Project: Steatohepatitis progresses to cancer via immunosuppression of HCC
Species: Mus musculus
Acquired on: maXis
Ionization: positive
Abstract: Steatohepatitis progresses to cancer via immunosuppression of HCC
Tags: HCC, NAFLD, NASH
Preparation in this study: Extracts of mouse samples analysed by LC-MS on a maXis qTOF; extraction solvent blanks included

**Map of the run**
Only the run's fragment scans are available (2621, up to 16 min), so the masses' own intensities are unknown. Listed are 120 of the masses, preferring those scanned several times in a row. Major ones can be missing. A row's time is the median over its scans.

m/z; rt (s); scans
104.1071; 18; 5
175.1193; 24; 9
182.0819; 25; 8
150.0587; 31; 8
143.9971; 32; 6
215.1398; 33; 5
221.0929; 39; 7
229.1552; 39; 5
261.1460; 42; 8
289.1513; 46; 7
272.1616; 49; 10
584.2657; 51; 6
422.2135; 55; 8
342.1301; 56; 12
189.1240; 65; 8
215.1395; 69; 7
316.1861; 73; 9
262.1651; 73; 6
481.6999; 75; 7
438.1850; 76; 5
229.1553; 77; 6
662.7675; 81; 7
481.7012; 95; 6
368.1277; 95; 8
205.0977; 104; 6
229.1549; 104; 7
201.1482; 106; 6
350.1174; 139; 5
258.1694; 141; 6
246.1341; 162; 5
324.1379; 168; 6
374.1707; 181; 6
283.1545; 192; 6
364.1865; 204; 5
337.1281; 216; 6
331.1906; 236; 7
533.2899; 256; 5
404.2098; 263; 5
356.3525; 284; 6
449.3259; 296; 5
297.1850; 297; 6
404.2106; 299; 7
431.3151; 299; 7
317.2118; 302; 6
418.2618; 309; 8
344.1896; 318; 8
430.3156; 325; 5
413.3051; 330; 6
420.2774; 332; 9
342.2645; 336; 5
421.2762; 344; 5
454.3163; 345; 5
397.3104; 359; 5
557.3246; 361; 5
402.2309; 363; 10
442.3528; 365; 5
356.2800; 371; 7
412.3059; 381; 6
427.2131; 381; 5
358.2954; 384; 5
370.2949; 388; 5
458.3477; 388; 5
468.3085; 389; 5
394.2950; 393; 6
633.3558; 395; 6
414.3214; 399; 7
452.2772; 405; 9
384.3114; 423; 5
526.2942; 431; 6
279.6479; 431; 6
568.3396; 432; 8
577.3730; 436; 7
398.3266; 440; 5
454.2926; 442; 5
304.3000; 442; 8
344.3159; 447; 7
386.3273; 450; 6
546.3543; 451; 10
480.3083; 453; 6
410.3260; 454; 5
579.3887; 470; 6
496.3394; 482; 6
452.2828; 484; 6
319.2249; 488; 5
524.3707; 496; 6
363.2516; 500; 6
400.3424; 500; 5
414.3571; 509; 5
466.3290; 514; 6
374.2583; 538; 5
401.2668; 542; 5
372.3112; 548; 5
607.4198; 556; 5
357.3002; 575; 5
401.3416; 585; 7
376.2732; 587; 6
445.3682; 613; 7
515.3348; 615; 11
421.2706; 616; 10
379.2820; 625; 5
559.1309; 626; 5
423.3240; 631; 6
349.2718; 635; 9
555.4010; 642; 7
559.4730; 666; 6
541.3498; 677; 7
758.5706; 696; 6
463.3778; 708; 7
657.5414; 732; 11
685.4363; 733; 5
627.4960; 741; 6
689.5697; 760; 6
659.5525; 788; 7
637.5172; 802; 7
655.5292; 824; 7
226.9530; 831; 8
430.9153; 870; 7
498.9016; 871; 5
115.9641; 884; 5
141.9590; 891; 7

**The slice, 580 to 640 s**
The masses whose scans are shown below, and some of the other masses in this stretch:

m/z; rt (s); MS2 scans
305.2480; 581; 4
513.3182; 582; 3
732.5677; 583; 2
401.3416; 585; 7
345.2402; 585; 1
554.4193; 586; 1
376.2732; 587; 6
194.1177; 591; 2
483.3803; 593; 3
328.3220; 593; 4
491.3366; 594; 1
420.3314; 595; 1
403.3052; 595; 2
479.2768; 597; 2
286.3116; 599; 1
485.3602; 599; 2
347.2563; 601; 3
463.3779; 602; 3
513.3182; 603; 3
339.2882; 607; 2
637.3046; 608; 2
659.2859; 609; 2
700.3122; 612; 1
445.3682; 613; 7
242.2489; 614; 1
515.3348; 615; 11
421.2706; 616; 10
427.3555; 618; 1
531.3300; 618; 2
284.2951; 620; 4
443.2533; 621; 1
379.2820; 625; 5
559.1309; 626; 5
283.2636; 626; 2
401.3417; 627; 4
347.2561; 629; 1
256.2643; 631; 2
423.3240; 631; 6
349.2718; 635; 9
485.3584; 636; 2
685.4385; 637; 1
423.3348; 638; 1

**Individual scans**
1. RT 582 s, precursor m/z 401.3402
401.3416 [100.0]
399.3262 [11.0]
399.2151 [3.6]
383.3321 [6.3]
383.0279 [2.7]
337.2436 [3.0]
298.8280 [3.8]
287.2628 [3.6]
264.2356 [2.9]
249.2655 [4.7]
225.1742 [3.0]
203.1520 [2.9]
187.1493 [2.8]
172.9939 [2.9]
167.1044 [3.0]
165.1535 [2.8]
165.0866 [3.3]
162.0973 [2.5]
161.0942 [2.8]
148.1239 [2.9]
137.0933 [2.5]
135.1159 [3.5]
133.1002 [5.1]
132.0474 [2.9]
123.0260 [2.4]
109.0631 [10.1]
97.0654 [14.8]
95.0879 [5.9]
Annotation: Tentative composition C27H45O2+.

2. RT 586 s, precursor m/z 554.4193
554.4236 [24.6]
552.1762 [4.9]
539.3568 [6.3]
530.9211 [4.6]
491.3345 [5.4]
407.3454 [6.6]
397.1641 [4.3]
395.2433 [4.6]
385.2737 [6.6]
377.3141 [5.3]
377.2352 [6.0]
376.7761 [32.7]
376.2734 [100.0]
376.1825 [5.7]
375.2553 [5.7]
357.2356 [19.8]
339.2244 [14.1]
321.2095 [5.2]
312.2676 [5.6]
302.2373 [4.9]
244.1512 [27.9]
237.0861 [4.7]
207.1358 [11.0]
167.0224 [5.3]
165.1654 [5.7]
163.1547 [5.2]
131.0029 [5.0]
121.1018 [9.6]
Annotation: Small ions: 163.1547 C6H19N4O+, 121.1018 C9H13+.

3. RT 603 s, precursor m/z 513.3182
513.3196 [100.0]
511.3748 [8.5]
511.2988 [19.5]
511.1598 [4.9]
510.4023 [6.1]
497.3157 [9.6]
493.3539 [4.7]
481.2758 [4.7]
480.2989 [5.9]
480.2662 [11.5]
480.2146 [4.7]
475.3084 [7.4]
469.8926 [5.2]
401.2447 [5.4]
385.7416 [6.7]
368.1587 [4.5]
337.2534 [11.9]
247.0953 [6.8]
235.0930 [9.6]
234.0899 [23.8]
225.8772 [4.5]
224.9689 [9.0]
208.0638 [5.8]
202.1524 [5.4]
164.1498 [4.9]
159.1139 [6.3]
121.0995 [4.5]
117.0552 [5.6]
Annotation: Tentative composition C29H46NaO6+. A better scan would help confirm this.

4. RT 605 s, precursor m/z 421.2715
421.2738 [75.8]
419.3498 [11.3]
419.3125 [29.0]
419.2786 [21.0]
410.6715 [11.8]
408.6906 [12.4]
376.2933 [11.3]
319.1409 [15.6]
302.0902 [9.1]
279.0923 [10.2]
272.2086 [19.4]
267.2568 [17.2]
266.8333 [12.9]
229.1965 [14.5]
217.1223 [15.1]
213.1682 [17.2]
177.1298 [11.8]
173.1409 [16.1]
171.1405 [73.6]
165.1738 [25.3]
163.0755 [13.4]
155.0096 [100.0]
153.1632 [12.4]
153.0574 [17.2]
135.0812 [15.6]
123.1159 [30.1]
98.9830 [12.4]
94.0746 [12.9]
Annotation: Tentative composition C21H42O6P+. A better scan would help confirm this.

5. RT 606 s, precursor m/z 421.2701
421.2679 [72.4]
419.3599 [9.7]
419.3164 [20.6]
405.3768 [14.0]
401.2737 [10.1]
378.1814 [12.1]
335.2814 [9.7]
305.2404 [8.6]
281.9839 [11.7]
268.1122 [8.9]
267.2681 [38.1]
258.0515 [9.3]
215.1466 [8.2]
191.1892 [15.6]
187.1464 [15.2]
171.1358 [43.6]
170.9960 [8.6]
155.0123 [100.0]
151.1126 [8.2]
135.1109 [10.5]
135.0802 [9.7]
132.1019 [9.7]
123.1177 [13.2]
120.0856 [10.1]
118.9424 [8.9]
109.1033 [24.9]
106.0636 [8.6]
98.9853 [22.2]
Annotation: Tentative composition C21H42O6P+. A better scan would help confirm this.

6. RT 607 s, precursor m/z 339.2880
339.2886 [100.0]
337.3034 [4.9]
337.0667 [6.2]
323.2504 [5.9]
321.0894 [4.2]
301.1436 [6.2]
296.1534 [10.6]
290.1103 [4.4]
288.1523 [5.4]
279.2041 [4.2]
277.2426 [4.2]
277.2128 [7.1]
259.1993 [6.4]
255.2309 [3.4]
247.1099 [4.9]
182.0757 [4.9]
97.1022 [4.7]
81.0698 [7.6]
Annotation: Tentative composition C21H39O3+. A better scan would help confirm this.

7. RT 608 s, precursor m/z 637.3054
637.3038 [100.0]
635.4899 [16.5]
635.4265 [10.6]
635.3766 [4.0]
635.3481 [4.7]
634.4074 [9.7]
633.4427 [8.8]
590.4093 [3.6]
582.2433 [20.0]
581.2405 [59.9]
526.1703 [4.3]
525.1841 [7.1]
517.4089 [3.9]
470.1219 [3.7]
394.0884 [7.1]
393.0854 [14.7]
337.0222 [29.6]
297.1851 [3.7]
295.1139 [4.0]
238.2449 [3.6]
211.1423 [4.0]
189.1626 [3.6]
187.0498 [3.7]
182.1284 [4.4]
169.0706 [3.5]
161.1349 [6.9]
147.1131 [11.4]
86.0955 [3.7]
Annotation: Tentative composition C23H46N6NaO13+. A better scan would help confirm this.
Candidates for C23H46N6O13 [M+Na]+, with the chance of each: Neomycin, NCC1OC(OC2C(CO)OC(OC3C(O)C(N)CC(N)C3OC3OC(CN)C(O)C(O)C3N)C2O)C(N)C(O)C1O: 16%; none of these: 84%
Peaks: m/z 637.3038 C23H46N6NaO13+ (precursor); m/z 581.2405 C19H38N6NaO13+; m/z 182.1284 C9H16N3O+; m/z 86.0955 C5H12N+

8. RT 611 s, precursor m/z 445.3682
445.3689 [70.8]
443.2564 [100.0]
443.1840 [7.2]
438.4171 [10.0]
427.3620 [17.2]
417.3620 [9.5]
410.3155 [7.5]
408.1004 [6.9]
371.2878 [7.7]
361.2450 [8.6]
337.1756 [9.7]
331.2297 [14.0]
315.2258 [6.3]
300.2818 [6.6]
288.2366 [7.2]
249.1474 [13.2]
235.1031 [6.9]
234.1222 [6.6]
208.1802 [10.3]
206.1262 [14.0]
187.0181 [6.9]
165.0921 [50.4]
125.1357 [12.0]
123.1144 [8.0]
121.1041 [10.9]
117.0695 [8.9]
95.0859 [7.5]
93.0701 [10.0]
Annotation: Tentative composition C29H49O3+.

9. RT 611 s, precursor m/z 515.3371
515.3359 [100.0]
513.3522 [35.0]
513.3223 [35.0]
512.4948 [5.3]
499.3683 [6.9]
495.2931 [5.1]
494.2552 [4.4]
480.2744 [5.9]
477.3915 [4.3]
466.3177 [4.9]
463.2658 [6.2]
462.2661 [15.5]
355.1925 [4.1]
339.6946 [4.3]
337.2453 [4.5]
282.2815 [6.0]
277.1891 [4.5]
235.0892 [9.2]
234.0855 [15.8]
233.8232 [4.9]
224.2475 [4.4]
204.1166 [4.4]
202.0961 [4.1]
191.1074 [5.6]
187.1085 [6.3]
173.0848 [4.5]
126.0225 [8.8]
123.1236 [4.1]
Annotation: Tentative composition C29H48NaO6+. A better scan would help confirm this.

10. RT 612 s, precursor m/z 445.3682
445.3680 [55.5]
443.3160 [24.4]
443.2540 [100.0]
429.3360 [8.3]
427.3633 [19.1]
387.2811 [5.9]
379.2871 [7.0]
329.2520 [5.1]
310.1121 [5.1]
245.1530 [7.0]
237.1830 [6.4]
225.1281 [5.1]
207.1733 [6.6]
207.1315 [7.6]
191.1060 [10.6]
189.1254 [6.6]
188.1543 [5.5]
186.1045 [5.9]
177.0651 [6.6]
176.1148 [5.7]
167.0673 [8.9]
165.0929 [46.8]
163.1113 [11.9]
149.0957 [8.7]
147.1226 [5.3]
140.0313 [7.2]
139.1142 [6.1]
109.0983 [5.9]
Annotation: Tentative composition C29H49O3+. A better scan would help confirm this. Much of the strong signal is not assigned to this ion.

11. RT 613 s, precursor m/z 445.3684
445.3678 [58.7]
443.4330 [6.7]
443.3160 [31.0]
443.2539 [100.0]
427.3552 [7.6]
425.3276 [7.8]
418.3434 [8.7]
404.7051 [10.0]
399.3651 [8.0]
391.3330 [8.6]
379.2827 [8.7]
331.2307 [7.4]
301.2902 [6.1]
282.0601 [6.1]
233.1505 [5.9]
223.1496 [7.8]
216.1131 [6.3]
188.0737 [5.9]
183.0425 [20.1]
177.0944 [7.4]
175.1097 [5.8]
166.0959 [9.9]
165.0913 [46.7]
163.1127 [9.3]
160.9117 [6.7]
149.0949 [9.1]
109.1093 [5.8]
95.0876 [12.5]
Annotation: Tentative composition C29H49O3+.

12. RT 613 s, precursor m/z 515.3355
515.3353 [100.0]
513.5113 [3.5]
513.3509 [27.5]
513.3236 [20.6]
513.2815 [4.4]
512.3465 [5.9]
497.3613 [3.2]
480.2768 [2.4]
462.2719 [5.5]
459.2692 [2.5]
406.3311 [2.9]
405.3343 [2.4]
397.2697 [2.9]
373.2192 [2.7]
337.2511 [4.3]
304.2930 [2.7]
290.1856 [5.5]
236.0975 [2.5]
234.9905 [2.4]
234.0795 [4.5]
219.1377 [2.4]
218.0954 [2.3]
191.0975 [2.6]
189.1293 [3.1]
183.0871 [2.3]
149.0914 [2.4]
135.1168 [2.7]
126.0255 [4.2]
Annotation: Tentative composition C29H48NaO6+. A better scan would help confirm this.

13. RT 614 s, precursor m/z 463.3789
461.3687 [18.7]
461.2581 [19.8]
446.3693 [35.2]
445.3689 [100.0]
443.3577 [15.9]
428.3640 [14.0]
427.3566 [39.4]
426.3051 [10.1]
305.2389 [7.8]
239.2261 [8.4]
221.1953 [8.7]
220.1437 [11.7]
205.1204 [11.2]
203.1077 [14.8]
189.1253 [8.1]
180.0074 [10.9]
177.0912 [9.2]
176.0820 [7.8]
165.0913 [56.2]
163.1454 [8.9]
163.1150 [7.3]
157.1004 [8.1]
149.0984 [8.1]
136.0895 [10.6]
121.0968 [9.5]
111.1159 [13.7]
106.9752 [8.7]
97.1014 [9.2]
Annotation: Tentative composition C29H51O4+.
Peaks: m/z 445.3689 C29H49O3+; m/z 427.3566 C29H47O2+; m/z 205.1204 C13H17O2+; m/z 203.1077 C13H15O2+; m/z 189.1253 C13H17O+; m/z 177.0912 C11H13O2+; m/z 165.0913 C10H13O2+; m/z 157.1004 C12H13+; m/z 111.1159 C8H15+; m/z 97.1014 C7H13+

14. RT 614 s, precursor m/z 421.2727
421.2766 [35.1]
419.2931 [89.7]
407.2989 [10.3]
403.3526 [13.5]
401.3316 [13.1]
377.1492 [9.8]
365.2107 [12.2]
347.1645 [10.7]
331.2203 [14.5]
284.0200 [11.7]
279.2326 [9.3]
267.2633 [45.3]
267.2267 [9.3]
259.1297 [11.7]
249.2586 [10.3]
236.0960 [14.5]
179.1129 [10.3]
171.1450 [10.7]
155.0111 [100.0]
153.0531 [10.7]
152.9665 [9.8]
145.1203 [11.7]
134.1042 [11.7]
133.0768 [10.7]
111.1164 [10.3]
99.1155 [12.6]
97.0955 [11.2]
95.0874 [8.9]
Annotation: Tentative composition C21H42O6P+. A better scan would help confirm this.

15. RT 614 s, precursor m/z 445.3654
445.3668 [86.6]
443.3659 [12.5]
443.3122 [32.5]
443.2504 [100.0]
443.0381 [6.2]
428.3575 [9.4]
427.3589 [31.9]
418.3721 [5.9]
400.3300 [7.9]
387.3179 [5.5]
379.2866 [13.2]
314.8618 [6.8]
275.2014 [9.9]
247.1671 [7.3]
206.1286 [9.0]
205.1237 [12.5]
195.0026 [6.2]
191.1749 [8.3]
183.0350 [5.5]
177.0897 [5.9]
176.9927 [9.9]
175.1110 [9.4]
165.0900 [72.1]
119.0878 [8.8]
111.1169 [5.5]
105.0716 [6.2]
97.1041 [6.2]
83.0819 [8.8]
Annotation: Ion formula C29H49O3+; adduct and structure open. A better scan would help confirm this.

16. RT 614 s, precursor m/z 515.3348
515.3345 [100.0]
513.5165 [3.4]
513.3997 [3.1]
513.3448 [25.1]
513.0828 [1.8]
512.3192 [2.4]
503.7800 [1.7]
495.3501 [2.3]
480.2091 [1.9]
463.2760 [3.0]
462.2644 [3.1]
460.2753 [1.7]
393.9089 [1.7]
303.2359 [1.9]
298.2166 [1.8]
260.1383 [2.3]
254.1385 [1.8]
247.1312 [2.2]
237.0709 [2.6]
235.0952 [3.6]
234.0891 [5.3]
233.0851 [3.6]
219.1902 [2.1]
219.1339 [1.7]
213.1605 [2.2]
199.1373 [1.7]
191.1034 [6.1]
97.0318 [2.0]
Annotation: Tentative composition C29H48NaO6+. A better scan would help confirm this.

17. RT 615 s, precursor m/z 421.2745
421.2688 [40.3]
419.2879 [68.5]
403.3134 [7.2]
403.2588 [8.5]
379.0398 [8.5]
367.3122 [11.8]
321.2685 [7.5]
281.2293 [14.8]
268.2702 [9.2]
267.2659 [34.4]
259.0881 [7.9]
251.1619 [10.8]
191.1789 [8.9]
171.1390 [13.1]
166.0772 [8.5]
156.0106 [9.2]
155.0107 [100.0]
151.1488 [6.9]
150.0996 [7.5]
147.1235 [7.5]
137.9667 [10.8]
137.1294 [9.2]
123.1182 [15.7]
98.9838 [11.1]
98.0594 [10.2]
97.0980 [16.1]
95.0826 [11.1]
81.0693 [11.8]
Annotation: Tentative composition C21H42O6P+. A better scan would help confirm this.
Candidates for C21H41O6P [M+H]+, with the chance of each: CPA(18:0/0:0), CCCCCCCCCCCCCCCCCC(=O)OCC1COP(=O)(O)O1: 11%; CCCCCCCC=CCCCCCCCCC1OCC(COP(=O)(O)O)O1: 3%; none of these: 86%
Peaks: m/z 421.2688 C21H42O6P+ (precursor); m/z 403.2588 C21H40O5P+; m/z 267.2659 C18H35O+; m/z 191.1789 C14H23+; m/z 171.1390 C10H19O2+; m/z 155.0107 C3H8O5P+; m/z 151.1488 C11H19+; m/z 123.1182 C9H15+; m/z 98.9838 H4O4P+; m/z 81.0693 C6H9+

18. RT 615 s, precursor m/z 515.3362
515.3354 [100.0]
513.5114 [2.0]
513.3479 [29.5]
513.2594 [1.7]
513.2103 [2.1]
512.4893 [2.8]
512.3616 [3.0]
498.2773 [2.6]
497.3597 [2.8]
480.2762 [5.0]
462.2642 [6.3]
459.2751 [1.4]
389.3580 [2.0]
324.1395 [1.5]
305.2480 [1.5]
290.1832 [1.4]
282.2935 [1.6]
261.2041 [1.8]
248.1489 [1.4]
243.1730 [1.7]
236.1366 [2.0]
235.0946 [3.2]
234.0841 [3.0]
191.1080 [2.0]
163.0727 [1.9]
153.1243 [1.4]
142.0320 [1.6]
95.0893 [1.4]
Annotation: Tentative composition C29H48NaO6+. A better scan would help confirm this.

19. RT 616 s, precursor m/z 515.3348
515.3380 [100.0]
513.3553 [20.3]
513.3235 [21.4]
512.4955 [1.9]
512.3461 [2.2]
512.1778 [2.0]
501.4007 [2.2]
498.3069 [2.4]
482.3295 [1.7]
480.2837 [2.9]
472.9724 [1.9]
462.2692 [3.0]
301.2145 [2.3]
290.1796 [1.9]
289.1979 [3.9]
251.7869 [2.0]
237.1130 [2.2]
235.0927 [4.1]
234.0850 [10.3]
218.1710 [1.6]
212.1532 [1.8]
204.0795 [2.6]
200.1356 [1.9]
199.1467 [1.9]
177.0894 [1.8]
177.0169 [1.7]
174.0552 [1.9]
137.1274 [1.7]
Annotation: Tentative composition C29H48NaO6+. A better scan would help confirm this.

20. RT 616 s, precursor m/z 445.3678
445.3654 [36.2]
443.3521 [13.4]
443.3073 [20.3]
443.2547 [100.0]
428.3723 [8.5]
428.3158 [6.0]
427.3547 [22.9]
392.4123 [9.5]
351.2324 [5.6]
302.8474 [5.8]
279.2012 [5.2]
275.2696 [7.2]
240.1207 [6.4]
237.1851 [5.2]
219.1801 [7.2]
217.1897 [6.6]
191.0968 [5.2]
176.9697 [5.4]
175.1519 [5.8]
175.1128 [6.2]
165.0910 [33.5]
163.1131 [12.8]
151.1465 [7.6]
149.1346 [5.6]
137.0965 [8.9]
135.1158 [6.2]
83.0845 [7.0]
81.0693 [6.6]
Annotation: Tentative composition C29H49O3+.

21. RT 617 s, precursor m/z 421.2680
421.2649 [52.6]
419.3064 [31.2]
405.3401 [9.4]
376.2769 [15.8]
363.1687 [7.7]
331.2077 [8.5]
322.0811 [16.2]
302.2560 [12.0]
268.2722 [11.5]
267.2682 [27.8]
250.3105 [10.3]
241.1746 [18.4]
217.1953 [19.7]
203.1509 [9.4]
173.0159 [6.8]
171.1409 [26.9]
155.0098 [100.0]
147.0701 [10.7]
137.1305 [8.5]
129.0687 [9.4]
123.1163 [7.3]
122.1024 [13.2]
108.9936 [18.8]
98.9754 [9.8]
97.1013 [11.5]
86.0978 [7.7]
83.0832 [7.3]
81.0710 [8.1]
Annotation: Small ions: 97.1013 C7H13+, 86.0978 C5H12N+, 81.0710 C6H9+.

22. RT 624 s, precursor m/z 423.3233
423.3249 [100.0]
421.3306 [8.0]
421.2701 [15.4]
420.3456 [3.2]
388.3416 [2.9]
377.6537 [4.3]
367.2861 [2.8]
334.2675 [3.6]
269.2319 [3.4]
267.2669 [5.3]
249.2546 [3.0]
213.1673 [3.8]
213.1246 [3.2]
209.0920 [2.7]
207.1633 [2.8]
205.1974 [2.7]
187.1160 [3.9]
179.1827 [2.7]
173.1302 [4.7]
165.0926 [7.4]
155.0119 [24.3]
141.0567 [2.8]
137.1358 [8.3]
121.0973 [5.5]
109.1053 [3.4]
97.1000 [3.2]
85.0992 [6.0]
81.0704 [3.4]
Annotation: Tentative composition C27H44NaO2+. Another ion of the same compound would help confirm this.

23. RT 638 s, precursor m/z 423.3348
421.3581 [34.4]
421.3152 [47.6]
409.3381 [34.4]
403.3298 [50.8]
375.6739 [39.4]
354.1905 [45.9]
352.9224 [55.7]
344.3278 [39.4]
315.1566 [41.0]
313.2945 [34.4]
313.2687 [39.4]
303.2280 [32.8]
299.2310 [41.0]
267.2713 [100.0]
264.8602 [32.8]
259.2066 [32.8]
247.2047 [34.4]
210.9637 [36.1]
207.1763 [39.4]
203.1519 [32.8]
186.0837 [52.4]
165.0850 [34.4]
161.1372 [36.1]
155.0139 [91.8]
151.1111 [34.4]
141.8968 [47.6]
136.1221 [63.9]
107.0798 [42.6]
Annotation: Neutral losses: HF to 403.3298. Small ions: 107.0798 C3H11N2O2+.

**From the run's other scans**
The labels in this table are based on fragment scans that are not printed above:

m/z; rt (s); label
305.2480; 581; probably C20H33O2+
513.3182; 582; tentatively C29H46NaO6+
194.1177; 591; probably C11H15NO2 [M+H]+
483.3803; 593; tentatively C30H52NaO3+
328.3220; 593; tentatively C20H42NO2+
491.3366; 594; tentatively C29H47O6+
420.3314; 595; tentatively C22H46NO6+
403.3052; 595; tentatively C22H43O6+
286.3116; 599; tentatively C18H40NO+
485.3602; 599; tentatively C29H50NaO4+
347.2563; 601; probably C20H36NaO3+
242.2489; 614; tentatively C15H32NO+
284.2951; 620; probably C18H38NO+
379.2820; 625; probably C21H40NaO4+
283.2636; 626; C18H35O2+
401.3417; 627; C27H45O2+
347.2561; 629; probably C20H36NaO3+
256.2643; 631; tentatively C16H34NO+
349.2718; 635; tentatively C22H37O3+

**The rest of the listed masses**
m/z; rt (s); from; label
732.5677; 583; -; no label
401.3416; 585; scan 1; tentatively C27H45O2+
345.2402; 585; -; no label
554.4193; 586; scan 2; no label
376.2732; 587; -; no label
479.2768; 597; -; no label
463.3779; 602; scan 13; tentatively C29H51O4+
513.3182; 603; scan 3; tentatively C29H46NaO6+
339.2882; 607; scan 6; tentatively C21H39O3+
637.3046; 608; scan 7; tentatively C23H46N6NaO13+
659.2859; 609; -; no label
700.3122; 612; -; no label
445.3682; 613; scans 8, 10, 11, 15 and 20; tentatively C29H49O3+
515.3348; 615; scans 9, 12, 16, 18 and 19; tentatively C29H48NaO6+
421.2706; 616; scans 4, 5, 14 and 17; tentatively C21H42O6P+
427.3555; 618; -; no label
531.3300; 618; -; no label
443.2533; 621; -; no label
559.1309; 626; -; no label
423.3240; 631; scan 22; tentatively C27H44NaO2+
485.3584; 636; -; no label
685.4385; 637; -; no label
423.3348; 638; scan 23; no label